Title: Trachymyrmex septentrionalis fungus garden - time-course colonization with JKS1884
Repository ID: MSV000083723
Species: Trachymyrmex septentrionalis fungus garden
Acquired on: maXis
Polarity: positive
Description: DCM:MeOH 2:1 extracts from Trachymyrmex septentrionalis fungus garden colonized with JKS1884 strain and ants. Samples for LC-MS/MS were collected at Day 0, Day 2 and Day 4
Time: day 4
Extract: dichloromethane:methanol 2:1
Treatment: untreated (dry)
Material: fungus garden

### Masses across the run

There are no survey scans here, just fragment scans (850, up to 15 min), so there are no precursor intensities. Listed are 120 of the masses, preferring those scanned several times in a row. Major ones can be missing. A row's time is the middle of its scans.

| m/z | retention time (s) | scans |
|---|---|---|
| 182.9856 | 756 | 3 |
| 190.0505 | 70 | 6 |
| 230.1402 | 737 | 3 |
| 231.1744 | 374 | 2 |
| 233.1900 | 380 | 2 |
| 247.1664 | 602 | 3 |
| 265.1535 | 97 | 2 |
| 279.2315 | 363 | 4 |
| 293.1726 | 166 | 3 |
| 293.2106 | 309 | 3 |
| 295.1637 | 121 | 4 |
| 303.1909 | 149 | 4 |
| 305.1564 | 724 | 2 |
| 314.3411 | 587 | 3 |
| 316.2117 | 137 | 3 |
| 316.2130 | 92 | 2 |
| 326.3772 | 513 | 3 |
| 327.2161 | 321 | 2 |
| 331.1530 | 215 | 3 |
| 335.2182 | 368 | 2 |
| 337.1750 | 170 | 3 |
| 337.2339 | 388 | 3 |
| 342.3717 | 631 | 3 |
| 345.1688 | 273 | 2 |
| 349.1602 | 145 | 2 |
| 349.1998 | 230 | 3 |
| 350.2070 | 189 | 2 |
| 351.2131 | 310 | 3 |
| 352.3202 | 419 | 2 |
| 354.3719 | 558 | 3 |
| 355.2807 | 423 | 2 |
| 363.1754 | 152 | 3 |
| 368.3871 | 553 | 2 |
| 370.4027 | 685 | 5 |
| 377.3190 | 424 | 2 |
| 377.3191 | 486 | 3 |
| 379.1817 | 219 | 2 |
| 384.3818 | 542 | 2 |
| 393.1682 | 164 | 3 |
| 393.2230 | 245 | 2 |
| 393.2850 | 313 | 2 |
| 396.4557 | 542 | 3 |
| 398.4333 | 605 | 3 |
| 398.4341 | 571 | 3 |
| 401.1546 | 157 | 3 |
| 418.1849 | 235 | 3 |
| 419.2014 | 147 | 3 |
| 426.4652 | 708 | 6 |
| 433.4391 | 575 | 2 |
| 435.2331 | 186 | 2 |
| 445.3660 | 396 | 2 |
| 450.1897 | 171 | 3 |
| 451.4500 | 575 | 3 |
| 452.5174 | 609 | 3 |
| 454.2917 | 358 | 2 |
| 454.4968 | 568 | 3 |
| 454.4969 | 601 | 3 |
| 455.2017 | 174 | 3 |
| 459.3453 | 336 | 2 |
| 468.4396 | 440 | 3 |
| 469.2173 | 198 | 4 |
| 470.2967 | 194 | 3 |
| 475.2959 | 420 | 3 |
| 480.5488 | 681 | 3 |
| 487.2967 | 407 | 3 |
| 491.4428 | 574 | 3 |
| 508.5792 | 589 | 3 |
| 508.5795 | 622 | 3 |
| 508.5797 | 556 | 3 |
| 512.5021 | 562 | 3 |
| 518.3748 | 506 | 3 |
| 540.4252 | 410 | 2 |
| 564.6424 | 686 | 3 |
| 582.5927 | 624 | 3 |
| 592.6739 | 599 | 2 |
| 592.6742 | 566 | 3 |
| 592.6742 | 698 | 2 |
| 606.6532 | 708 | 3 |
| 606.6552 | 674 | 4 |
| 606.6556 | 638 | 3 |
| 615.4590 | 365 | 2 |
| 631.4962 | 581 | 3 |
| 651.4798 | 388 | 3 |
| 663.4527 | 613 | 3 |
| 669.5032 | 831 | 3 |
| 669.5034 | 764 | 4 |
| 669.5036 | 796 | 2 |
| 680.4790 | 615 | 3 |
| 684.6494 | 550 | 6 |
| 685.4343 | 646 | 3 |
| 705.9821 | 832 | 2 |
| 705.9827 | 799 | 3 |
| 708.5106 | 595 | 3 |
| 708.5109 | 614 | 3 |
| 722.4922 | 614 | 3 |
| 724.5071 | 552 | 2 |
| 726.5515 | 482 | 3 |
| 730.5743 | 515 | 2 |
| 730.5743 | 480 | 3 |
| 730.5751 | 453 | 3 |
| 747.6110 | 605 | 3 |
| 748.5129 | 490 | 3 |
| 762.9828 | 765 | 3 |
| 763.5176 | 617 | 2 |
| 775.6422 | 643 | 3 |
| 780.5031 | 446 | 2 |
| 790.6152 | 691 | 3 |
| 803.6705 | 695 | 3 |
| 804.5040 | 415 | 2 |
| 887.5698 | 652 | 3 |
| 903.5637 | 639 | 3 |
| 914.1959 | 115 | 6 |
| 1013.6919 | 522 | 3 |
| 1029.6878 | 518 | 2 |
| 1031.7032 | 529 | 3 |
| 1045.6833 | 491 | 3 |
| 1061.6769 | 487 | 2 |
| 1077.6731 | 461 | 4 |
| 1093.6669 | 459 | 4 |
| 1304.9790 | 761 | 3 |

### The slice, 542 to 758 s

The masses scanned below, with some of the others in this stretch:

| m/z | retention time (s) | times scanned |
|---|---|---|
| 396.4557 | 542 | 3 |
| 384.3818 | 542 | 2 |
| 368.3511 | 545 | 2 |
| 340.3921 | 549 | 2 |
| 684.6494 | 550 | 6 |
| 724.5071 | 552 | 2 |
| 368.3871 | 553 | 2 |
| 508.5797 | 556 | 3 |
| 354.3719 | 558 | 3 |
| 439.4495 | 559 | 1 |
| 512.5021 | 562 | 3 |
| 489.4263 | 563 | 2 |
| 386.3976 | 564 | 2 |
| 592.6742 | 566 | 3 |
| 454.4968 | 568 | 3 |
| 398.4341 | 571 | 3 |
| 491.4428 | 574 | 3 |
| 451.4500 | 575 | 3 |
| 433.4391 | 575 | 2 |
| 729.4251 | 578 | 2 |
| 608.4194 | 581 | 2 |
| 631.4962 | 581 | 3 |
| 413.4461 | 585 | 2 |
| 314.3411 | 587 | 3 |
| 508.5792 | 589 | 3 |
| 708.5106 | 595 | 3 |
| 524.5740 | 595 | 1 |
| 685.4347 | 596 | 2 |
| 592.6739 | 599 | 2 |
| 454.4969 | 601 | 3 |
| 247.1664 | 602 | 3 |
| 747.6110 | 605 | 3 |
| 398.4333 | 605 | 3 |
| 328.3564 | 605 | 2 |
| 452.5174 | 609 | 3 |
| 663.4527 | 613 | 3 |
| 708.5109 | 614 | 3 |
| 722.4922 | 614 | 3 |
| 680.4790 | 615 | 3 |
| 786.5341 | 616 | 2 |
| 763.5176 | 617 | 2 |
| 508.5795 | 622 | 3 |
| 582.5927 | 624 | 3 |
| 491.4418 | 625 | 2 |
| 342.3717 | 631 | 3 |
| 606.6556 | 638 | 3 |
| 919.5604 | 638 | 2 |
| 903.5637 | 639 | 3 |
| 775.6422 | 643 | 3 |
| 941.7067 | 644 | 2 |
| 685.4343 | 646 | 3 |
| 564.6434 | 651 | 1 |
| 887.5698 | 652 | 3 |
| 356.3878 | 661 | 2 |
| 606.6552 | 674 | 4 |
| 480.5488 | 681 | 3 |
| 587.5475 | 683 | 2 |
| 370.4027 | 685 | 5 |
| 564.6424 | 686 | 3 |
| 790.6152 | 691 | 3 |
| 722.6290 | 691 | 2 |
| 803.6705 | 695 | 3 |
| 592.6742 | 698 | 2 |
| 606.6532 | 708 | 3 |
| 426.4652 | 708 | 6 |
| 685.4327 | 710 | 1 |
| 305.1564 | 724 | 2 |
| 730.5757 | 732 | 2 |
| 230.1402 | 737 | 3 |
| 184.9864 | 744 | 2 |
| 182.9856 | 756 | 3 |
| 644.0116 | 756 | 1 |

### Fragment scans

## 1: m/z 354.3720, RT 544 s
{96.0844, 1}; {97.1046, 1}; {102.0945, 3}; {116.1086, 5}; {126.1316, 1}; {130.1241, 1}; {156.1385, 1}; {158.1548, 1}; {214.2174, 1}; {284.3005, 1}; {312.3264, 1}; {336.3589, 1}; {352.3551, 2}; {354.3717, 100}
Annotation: Precursor loses C3H6 to 312.3264. Low-mass fragments fit 130.1241 C7H16NO+, 116.1086 C6H14NO+. No confident formula. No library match.

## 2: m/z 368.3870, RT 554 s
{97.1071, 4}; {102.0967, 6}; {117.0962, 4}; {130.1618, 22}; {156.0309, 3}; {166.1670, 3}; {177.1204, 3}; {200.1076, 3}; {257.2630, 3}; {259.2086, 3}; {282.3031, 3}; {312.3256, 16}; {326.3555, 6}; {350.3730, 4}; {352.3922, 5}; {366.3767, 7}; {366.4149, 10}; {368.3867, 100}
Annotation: Precursor loses C4H8 to 312.3256. Low-mass fragments fit 156.0309 C6H6NO4+. No confident formula. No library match.

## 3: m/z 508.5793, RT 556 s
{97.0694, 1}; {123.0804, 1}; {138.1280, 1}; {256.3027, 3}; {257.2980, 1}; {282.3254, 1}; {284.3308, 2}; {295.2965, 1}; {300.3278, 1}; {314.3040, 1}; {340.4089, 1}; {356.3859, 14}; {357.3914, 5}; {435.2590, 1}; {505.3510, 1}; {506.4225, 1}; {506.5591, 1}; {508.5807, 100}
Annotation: Best ion formula, uncertain: C35H74N+.

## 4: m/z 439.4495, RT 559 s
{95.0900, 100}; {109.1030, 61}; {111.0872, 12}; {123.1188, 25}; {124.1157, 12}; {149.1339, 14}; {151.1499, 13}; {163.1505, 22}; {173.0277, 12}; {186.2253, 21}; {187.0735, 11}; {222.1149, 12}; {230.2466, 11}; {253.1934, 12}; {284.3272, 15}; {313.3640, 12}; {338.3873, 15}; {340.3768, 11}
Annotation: Best ion formula, uncertain: C29H59O2+.

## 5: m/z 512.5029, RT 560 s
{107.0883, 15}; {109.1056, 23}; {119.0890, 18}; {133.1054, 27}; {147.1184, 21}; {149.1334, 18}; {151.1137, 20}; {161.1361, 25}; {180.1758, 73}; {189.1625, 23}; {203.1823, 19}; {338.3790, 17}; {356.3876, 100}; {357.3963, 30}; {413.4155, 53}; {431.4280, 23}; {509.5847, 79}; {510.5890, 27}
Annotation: Best ion formula, uncertain: C32H66NO3+.

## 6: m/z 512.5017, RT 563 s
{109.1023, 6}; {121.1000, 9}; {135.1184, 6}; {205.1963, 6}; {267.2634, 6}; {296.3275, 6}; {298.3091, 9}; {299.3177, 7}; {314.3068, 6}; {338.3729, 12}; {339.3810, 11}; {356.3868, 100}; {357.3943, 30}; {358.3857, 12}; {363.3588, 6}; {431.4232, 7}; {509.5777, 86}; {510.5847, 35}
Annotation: Best ion formula, uncertain: C32H66NO3+.

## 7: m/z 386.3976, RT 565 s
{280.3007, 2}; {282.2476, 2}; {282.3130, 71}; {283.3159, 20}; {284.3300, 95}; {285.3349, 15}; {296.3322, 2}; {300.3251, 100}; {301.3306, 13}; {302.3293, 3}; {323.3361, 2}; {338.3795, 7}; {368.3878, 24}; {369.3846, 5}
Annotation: Best ion formula, uncertain: C24H52NO2+. This ion alone may not settle the call.

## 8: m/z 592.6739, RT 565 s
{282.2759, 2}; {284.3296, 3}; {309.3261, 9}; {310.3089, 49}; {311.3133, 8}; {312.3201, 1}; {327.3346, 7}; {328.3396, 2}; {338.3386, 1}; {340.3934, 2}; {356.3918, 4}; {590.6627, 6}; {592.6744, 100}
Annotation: Best ion formula, uncertain: C41H86N+.

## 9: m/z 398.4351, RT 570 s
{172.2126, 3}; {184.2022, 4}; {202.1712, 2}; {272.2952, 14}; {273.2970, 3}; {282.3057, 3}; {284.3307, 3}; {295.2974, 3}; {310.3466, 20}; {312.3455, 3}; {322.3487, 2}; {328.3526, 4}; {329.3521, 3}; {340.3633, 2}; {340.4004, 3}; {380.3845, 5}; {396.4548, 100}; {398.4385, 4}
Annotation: Best ion formula, uncertain: C26H56NO+. This scan alone may not settle the call. Much of the strong signal is not assigned to this ion.

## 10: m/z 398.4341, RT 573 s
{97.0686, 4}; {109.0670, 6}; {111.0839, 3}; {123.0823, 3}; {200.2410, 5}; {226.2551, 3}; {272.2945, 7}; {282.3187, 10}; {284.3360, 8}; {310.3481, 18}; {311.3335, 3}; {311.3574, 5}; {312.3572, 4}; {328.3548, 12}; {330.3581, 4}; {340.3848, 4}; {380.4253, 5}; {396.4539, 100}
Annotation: Best ion formula, uncertain: C26H56NO+. Much of the strong signal is not assigned to this ion.

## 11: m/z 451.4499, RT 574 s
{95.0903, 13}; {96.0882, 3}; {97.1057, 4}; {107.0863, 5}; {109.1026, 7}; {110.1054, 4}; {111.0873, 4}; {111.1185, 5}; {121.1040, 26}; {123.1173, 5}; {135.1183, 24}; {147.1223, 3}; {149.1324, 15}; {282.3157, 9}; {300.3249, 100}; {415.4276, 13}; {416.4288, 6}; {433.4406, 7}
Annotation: Best ion formula, uncertain: C30H59O2+. This scan alone may not settle the call. Much of the strong signal is not assigned to this ion.

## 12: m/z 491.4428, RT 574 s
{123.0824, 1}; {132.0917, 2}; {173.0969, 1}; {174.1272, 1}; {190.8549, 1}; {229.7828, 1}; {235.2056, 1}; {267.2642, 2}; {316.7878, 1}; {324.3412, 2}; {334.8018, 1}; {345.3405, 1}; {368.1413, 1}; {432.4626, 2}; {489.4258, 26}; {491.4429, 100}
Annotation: Best ion formula, uncertain: C30H60NaO3+. This scan alone may not settle the call.

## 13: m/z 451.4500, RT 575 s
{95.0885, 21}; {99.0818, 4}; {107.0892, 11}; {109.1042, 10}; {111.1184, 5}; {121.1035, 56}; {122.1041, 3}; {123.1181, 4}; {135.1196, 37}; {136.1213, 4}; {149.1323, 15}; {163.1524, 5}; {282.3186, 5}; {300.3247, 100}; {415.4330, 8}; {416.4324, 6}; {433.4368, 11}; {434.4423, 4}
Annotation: Best ion formula, uncertain: C30H59O2+. This scan alone may not settle the call. Much of the strong signal is not assigned to this ion.

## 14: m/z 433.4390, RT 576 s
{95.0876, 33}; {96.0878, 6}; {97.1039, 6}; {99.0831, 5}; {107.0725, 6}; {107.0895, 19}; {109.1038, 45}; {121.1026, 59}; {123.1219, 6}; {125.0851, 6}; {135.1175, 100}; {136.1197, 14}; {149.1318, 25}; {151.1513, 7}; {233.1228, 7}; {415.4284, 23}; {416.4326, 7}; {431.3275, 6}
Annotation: Best ion formula, uncertain: C30H57O+.

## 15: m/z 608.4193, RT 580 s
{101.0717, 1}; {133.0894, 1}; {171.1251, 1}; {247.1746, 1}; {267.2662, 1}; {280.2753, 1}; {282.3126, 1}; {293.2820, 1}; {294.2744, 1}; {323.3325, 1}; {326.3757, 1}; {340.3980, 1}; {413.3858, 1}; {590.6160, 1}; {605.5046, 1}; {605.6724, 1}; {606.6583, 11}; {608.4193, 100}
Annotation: Best ion formula, uncertain: C36H60NNaO3P+. This ion alone may not settle the call.

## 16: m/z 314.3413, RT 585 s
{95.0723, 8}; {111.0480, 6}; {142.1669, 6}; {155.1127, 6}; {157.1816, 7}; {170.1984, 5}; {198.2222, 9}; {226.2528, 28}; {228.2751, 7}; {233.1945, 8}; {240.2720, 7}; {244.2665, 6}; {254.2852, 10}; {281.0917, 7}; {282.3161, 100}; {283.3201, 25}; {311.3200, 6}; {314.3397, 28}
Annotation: Best ion formula, uncertain: C20H44NO+. This scan alone may not settle the call. Estimated probability 0.77.
Peaks:
  198.2222 C13H28N+
  226.2528 C15H32N+
  254.2852 C17H36N+
  282.3161 C19H40N+
  314.3397 C20H44NO+ precursor

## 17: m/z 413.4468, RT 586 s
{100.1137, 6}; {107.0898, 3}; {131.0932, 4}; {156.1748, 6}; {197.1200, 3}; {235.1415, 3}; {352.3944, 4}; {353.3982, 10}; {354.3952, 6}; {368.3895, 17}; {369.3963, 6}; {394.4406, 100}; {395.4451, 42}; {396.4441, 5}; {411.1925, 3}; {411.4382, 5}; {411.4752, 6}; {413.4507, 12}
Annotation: Best ion formula, uncertain: C26H57N2O+. This ion alone may not settle the call. Much of the strong signal is not assigned to this ion.

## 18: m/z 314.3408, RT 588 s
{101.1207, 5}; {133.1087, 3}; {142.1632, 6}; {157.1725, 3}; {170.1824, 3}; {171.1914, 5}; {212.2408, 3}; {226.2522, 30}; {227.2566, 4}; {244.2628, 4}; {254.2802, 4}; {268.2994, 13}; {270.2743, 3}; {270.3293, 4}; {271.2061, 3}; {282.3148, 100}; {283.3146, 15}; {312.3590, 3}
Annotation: Best ion formula, uncertain: C20H44NO+. This scan alone may not settle the call.

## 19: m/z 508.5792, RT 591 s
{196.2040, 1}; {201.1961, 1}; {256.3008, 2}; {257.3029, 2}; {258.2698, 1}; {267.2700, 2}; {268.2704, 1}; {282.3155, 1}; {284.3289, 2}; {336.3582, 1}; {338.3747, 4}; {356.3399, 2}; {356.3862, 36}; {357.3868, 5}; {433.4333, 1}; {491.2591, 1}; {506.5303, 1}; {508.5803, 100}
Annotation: Best ion formula, uncertain: C35H74N+. This scan alone may not settle the call.

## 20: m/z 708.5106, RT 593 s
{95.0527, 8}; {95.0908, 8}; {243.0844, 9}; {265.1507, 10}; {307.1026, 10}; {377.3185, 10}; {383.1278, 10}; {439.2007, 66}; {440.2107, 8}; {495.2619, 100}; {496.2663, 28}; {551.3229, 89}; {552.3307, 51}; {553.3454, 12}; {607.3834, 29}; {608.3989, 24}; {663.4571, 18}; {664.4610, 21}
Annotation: Precursor loses C2H7N to 663.4571. No confident formula. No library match.

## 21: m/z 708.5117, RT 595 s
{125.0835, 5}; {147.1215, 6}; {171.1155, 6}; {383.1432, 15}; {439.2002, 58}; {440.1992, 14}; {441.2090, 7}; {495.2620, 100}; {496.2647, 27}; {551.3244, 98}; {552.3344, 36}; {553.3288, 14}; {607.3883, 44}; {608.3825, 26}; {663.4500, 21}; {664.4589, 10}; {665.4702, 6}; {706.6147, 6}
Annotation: Ranked ion formulas (unconfirmed): C37H75NO9P+ 0.10. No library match.

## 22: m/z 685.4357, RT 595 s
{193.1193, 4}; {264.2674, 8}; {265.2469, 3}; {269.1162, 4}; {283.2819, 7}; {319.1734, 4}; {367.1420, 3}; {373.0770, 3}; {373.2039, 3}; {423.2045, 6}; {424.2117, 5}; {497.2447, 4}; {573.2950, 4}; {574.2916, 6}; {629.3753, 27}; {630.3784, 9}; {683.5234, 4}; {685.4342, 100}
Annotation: Best ion formula, uncertain: C42H63NaO4P+. This ion alone may not settle the call.

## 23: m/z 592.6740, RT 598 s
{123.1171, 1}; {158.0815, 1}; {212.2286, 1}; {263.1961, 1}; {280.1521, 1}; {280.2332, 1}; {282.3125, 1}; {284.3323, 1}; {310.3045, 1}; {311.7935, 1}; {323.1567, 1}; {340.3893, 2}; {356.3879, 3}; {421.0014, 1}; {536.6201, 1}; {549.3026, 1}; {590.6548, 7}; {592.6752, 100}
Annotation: Composition C41H86N+; not identified further. This scan alone may not settle the call.

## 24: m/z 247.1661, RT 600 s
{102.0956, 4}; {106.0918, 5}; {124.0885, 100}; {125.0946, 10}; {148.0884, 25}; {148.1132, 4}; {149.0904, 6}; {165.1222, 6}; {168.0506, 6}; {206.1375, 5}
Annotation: Best ion formula, uncertain: C12H19N6+. Estimated probability 0.74.
Peaks:
  124.0885 C6H10N3+
  148.0884 C8H10N3+

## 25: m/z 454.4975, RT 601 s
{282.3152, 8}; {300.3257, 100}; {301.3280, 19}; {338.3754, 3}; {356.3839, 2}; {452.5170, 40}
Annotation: Best ion formula, uncertain: C30H64NO+. Estimated probability 0.81.
Peaks:
  282.3152 C19H40N+
  300.3257 C19H42NO+

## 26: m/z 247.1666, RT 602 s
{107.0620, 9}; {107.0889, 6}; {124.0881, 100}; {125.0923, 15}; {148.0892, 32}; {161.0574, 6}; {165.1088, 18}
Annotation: Best ion formula, uncertain: C12H19N6+. This scan alone may not settle the call. Estimated probability 0.87.
Peaks:
  107.0620 C6H7N2+
  124.0881 C6H10N3+
  161.0574 C6H5N6+

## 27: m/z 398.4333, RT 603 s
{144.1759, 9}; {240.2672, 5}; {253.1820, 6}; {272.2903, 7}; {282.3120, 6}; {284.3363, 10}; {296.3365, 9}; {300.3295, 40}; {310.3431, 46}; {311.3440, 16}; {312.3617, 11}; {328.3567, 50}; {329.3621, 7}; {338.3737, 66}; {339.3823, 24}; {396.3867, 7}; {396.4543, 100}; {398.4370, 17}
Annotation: Best ion formula, uncertain: C26H56NO+. This scan alone may not settle the call. Much of the strong signal is not assigned to this ion.

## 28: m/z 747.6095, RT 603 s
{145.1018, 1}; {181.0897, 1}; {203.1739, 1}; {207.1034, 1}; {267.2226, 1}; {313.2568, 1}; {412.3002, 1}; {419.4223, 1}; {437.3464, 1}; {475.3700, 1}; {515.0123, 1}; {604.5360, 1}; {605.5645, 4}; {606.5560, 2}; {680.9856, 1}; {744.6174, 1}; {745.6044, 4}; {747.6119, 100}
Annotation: Best ion formula, uncertain: C44H84NaO7+. This ion alone may not settle the call.

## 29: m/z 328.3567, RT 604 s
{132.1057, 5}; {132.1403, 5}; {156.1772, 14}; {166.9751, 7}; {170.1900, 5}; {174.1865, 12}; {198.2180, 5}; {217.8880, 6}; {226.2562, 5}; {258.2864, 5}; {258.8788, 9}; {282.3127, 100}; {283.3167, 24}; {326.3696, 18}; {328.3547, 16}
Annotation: Composition C21H46NO+; not identified further. This scan alone may not settle the call. Much of the strong signal is not assigned to this ion.

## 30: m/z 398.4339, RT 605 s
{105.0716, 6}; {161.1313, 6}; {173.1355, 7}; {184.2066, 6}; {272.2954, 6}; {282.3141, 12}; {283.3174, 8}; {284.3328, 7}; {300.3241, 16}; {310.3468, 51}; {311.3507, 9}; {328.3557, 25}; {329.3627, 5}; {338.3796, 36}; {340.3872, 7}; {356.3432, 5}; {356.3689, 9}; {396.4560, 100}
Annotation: Best ion formula, uncertain: C26H56NO+. This scan alone may not settle the call.

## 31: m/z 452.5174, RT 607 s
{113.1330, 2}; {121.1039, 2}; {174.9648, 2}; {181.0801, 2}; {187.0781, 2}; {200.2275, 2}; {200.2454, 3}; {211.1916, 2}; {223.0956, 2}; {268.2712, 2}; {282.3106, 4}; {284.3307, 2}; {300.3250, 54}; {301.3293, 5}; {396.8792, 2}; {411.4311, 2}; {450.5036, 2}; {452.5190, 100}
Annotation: Best ion formula, uncertain: C31H66N+.

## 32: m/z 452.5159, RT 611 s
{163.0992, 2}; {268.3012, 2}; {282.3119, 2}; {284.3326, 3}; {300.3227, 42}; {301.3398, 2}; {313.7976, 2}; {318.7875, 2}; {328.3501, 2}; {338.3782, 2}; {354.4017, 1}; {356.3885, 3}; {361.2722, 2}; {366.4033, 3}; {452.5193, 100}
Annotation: Best ion formula, uncertain: C31H66N+. This scan alone may not settle the call.

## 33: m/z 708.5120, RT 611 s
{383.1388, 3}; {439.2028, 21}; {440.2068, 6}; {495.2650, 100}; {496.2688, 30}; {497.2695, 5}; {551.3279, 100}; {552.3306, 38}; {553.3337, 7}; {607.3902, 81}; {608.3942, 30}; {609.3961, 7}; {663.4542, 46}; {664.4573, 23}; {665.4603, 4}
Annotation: Ranked ion formulas (unconfirmed): C37H75NO9P+ 0.12. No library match.

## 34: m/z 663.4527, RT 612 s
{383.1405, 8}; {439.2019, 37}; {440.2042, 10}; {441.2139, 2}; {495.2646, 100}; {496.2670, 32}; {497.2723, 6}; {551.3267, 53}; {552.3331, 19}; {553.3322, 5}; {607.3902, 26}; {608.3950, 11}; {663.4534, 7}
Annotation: Best ion formula, uncertain: C42H64O4P+. This ion alone may not settle the call.

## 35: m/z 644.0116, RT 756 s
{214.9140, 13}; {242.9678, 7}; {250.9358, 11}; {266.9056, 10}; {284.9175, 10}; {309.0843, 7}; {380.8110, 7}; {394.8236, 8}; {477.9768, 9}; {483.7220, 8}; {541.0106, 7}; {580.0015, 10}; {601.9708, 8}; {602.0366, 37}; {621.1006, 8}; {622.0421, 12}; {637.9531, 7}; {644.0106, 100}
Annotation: Precursor loses C3H6 to 601.9708, CH2O2 + H2O to 580.0015. No confident formula. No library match.

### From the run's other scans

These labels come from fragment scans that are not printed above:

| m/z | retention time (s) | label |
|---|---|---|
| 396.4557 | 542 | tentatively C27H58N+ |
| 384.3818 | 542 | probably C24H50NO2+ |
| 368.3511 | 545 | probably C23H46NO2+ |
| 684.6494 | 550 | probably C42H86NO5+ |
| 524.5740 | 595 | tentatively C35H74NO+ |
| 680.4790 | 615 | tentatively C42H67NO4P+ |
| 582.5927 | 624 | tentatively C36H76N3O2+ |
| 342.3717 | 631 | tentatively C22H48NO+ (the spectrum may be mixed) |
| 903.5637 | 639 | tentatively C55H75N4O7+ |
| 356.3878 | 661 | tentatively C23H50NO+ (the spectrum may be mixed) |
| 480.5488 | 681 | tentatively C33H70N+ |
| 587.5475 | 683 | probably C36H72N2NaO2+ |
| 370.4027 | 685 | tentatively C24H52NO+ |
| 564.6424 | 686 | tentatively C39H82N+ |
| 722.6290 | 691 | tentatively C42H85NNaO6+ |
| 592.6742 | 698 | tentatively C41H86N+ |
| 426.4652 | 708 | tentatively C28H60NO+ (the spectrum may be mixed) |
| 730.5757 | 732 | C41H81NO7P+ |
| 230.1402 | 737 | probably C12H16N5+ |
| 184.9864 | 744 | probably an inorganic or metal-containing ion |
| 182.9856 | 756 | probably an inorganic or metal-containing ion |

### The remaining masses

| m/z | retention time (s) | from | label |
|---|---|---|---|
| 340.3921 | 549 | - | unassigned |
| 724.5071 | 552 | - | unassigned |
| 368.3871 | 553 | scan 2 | unassigned |
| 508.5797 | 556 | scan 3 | tentatively C35H74N+ |
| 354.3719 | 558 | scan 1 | unassigned |
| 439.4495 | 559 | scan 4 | tentatively C29H59O2+ |
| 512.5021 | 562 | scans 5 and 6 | tentatively C32H66NO3+ |
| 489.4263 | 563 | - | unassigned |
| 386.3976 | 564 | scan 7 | tentatively C24H52NO2+ |
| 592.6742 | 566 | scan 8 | tentatively C41H86N+ |
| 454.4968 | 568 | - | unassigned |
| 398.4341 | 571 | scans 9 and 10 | tentatively C26H56NO+ (the spectrum may be mixed) |
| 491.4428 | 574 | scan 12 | tentatively C30H60NaO3+ |
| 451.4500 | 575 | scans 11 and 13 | tentatively C30H59O2+ (the spectrum may be mixed) |
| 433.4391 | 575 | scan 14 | tentatively C30H57O+ |
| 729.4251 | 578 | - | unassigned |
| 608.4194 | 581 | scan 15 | tentatively C36H60NNaO3P+ |
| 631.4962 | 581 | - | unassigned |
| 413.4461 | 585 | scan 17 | tentatively C26H57N2O+ (the spectrum may be mixed) |
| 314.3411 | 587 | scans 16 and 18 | tentatively C20H44NO+ |
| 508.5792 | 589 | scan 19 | tentatively C35H74N+ |
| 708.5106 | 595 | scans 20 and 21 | unassigned |
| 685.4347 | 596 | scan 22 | tentatively C42H63NaO4P+ |
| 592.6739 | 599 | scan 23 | probably C41H86N+ |
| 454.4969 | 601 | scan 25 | tentatively C30H64NO+ |
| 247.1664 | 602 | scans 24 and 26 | tentatively C12H19N6+ |
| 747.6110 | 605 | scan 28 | tentatively C44H84NaO7+ |
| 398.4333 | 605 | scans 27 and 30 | tentatively C26H56NO+ (the spectrum may be mixed) |
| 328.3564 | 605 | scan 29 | probably C21H46NO+ (the spectrum may be mixed) |
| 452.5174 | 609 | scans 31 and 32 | tentatively C31H66N+ |
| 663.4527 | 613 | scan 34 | tentatively C42H64O4P+ |
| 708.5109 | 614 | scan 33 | unassigned |
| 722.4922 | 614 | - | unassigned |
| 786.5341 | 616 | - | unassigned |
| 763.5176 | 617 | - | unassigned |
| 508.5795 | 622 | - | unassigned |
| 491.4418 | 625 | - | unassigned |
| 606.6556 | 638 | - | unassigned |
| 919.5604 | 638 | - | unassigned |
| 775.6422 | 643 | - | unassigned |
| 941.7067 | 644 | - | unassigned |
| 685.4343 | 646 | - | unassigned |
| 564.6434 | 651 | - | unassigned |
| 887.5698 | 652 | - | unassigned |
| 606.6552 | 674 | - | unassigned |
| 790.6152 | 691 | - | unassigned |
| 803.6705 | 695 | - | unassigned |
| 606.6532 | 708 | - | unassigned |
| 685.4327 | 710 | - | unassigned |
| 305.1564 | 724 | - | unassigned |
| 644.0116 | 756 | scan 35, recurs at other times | unassigned (perhaps background, or a peak's tail) |